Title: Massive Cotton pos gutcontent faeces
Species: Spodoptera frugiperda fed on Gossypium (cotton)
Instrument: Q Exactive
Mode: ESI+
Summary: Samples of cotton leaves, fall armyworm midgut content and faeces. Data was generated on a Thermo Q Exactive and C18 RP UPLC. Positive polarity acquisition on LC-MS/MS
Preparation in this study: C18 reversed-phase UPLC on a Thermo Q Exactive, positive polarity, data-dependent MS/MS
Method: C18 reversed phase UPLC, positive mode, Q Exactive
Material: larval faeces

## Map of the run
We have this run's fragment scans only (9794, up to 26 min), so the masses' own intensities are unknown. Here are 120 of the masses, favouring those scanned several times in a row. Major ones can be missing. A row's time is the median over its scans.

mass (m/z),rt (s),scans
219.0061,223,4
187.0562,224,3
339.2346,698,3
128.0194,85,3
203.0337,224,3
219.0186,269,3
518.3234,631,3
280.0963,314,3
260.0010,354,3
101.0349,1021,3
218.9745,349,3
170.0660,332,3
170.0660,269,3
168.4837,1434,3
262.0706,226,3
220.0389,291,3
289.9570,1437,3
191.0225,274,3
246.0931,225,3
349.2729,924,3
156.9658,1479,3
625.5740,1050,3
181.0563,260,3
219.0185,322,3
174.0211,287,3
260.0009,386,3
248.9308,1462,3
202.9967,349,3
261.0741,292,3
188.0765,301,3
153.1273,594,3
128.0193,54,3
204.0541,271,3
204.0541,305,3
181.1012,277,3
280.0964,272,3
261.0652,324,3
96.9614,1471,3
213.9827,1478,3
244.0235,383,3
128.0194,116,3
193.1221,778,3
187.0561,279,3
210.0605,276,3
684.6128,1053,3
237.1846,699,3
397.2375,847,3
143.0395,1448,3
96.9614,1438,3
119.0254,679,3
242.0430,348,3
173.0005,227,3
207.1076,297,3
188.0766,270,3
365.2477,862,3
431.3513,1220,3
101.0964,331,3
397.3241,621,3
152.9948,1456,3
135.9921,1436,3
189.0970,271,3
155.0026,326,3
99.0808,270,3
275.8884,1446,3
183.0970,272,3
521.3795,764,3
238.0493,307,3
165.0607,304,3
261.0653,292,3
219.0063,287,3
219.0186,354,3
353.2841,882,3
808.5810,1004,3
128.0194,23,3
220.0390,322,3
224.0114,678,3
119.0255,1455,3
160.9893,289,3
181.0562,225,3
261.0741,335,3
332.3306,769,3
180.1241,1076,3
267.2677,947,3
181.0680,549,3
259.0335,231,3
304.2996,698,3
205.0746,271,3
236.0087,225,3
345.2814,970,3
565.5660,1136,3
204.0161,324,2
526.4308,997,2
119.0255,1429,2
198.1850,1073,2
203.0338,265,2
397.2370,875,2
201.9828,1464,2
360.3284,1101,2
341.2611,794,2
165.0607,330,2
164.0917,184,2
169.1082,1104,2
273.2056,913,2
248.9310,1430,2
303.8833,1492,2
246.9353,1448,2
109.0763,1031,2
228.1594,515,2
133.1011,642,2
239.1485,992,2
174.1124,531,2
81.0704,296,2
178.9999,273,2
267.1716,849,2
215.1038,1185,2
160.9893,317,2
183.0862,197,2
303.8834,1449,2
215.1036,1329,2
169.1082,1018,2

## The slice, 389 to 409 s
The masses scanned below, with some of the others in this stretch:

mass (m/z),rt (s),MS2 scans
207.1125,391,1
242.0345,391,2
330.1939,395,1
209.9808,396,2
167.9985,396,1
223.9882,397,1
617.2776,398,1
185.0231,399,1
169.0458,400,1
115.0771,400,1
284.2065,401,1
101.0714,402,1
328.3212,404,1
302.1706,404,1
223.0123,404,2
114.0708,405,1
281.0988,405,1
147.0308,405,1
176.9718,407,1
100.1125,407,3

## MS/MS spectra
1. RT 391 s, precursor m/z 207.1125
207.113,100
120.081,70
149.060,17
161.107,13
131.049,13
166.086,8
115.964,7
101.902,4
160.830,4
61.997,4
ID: Likely formula C11H14N2O2 ([M+H]+, ion C11H15N2O2+). Estimated probability 0.98.
Ranked candidates for C11H14N2O2 [M+H]+:
  CC(=N)NC(Cc1ccccc1)C(=O)O (in silico): 0.20
  other: 0.80
Annotated peaks:
  m/z 120.081 C8H10N+ (loss of C3H5NO2)
  m/z 131.049 C9H7O+ (loss of C2H8N2O)
  m/z 149.060 C9H9O2+ (loss of C2H6N2)
  m/z 161.107 C10H13N2+ (loss of CH2O2)
  m/z 166.086 C9H12NO2+ (loss of C2H3N)
  m/z 207.113 C11H15N2O2+ precursor

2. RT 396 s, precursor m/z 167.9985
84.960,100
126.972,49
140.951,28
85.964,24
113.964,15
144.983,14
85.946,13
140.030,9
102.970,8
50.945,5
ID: Reads as inorganic or metal-containing ion. Estimated probability 0.80.

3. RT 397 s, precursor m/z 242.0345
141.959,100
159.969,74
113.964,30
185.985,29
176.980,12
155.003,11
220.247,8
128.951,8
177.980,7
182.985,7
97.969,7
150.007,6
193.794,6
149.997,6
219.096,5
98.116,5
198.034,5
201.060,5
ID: Reads as inorganic or metal-containing ion. Estimated probability 0.80.

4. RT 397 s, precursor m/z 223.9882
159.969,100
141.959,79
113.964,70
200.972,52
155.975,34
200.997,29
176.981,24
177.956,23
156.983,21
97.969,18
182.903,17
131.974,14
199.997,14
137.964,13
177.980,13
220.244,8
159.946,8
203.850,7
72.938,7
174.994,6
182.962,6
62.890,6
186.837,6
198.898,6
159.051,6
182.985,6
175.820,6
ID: Reads as inorganic or metal-containing ion. Estimated probability 0.80.

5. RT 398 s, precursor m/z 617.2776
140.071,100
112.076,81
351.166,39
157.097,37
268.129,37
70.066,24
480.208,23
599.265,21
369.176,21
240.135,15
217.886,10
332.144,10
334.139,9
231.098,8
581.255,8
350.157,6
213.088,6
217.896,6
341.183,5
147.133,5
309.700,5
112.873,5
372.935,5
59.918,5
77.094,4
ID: Likely formula C25H40N6O12 ([M+H]+, ion C25H41N6O12+). Estimated probability 0.96.
Ranked candidates for C25H40N6O12 [M+H]+:
  CC(=O)N1CCCC1C(=O)NC(CCC(N)=O)C(=O)NC(C(=O)NC(CCC(=O)O)C(=O)NC(C(=O)O)C(C)O)C(C)O (in silico): 0.19
  other: 0.81
Annotated peaks:
  m/z 70.066 C4H8N+
  m/z 112.076 C6H10NO+
  m/z 140.071 C7H10NO2+
  m/z 157.097 C7H13N2O2+
  m/z 231.098 C9H15N2O5+
  m/z 240.135 C11H18N3O3+
  m/z 350.157 C13H24N3O8+
  m/z 369.176 C15H29O10+
  m/z 480.208 C20H34NO12+ (loss of C5H7N5)

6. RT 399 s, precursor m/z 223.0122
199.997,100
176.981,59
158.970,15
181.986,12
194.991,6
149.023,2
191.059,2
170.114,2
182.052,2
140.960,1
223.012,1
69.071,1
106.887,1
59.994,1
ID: Reads as metal adduct ion. Estimated probability 0.66.

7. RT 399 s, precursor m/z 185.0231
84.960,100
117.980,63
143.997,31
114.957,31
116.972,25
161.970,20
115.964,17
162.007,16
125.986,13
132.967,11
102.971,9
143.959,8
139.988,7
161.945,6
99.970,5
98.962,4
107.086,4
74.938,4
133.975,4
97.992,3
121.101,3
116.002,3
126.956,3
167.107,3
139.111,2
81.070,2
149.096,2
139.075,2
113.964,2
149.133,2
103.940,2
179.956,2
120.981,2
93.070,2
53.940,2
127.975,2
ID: Reads as inorganic or metal-containing ion. Estimated probability 0.80.

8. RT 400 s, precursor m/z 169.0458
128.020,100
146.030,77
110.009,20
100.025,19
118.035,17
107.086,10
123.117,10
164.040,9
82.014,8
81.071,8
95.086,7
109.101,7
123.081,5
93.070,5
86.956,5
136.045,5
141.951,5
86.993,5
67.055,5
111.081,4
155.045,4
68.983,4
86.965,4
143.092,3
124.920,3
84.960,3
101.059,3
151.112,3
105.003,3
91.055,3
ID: Probably not a sample metabolite as such: magnesium adduct ion, MgC5H9N2O3+. Estimated probability 0.93.

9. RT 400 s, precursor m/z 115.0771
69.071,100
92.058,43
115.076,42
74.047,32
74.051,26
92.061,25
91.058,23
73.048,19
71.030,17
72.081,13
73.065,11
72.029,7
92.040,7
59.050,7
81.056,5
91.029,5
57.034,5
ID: Tentative composition C6H11O2+. Much of the strong signal is not assigned to this ion.

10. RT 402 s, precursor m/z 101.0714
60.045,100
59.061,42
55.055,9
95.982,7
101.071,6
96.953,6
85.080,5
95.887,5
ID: Tentative composition C4H9N2O+. Estimated probability 0.88.
Annotated peaks:
  m/z 59.061 C2H7N2+ (loss of C2H2O)
  m/z 60.045 C2H6NO+ (loss of C2H3N)
  m/z 101.071 C4H9N2O+ precursor

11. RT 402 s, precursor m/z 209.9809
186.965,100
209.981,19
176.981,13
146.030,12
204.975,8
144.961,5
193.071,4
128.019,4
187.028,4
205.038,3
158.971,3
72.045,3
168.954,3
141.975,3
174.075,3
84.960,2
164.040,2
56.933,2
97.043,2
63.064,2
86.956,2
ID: Reads as inorganic or metal-containing ion. Estimated probability 0.80.

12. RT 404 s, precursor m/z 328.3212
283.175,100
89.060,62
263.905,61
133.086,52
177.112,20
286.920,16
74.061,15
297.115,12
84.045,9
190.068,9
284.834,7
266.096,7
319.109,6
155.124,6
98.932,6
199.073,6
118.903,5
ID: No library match. Formula: undetermined. Fragments with one fitting formula: 89.060 C4H9O2+, 84.045 C4H6NO+, 74.061 C3H8NO+. Possible markers: 89.060 (polyethylene glycol unit).

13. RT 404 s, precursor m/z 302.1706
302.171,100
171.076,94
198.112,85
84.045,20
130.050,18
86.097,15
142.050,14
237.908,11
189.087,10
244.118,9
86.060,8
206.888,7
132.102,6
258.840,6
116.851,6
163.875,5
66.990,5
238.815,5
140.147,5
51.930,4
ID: Likely formula C13H23N3O5 ([M+H]+, ion C13H24N3O5+). Estimated probability 0.91.
Annotated peaks:
  m/z 84.045 C4H6NO+
  m/z 86.060 C4H8NO+
  m/z 86.097 C5H12N+
  m/z 130.050 C5H8NO3+ (loss of C8H16N2O2)
  m/z 132.102 C6H14NO2+ (loss of C7H10N2O3)
  m/z 142.050 C6H8NO3+ (loss of C7H16N2O2)
  m/z 171.076 C7H11N2O3+ (loss of C6H13NO2)
  m/z 189.087 C7H13N2O4+ (loss of C6H11NO)
  m/z 198.112 C10H16NO3+ (loss of C3H8N2O2)
  m/z 244.118 C11H18NO5+ (loss of C2H6N2)
  m/z 302.171 C13H24N3O5+ precursor

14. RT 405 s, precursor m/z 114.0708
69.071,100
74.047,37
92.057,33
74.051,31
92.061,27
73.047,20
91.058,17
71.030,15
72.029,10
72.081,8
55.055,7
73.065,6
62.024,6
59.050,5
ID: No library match. Formula: undetermined.

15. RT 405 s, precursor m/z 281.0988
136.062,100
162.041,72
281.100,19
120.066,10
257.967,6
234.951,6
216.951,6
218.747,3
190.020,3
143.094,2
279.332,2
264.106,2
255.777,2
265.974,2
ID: Tentatively 3-hydroxy-2-(7H-purin-6-ylcarbamoylamino)butanoic acid, CC(O)C(NC(=O)Nc1ncnc2nc[nH]c12)C(=O)O (C10H12N6O4, [M+H]+). Estimated probability 0.65.
Ranked candidates for C10H12N6O4 [M+H]+:
  3-hydroxy-2-(7H-purin-6-ylcarbamoylamino)butanoic acid, CC(O)C(NC(=O)Nc1ncnc2nc[nH]c12)C(=O)O: 0.65
  other: 0.35
Annotated peaks:
  m/z 120.066 C4H10NO3+ (loss of C6H3N5O)
  m/z 136.062 C5H6N5+ (loss of C5H7NO4)
  m/z 162.041 C6H4N5O+ (loss of C4H9NO3)
  m/z 281.100 C10H13N6O4+ precursor

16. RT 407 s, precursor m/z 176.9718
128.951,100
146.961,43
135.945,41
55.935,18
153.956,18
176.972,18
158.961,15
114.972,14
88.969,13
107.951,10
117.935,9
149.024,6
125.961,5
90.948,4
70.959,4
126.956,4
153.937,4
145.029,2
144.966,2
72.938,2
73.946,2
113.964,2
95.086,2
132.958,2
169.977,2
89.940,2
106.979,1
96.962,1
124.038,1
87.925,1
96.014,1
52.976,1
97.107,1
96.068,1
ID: Reads as inorganic or metal-containing ion. Estimated probability 0.80.

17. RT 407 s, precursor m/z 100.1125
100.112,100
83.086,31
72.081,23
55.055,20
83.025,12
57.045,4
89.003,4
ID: Likely formula C6H13N ([M+H]+, ion C6H14N+). Estimated probability 0.97.
Ranked candidates for C6H13N [M+H]+:
  Cyclohexylamine, NC1CCCCC1: 0.18
  1,2-dimethylcyclobutan-1-amine, CC1CCC1(C)N: 0.05
  other: 0.77
Annotated peaks:
  m/z 55.055 C4H7+ (loss of C2H7N)
  m/z 72.081 C4H10N+ (loss of C2H4)
  m/z 83.086 C6H11+ (loss of NH3)
  m/z 100.112 C6H14N+ precursor

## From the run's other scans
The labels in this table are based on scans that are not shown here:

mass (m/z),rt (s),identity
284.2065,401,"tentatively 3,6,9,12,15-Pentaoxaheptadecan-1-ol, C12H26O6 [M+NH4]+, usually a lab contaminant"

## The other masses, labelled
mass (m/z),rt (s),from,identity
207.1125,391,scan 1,probably C11H14N2O2 [M+H]+
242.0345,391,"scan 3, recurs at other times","probably an inorganic or metal-containing ion (perhaps background, or a peak's tail)"
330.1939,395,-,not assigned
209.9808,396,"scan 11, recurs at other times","probably an inorganic or metal-containing ion (perhaps background, or a peak's tail)"
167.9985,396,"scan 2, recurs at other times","probably an inorganic or metal-containing ion (perhaps background, or a peak's tail)"
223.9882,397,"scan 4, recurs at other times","probably an inorganic or metal-containing ion (perhaps background, or a peak's tail)"
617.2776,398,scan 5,probably C25H40N6O12 [M+H]+
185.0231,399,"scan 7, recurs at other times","probably an inorganic or metal-containing ion (perhaps background, or a peak's tail)"
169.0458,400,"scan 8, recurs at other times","probably a magnesium adduct ion (perhaps background, or a peak's tail)"
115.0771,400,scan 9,tentatively C6H11O2+ (the spectrum may be mixed)
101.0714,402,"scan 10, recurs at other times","tentatively C4H9N2O+ (perhaps background, or a peak's tail)"
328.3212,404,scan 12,not assigned
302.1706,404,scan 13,probably C13H23N3O5 [M+H]+
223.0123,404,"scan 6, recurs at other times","probably a metal adduct ion (perhaps background, or a peak's tail)"
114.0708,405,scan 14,not assigned
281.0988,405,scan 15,"tentatively 3-hydroxy-2-(7H-purin-6-ylcarbamoylamino)butanoic acid, C10H12N6O4 [M+H]+"
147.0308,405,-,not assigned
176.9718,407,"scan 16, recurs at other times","probably an inorganic or metal-containing ion (perhaps background, or a peak's tail)"
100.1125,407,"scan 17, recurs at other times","probably C6H13N [M+H]+ (perhaps background, or a peak's tail)"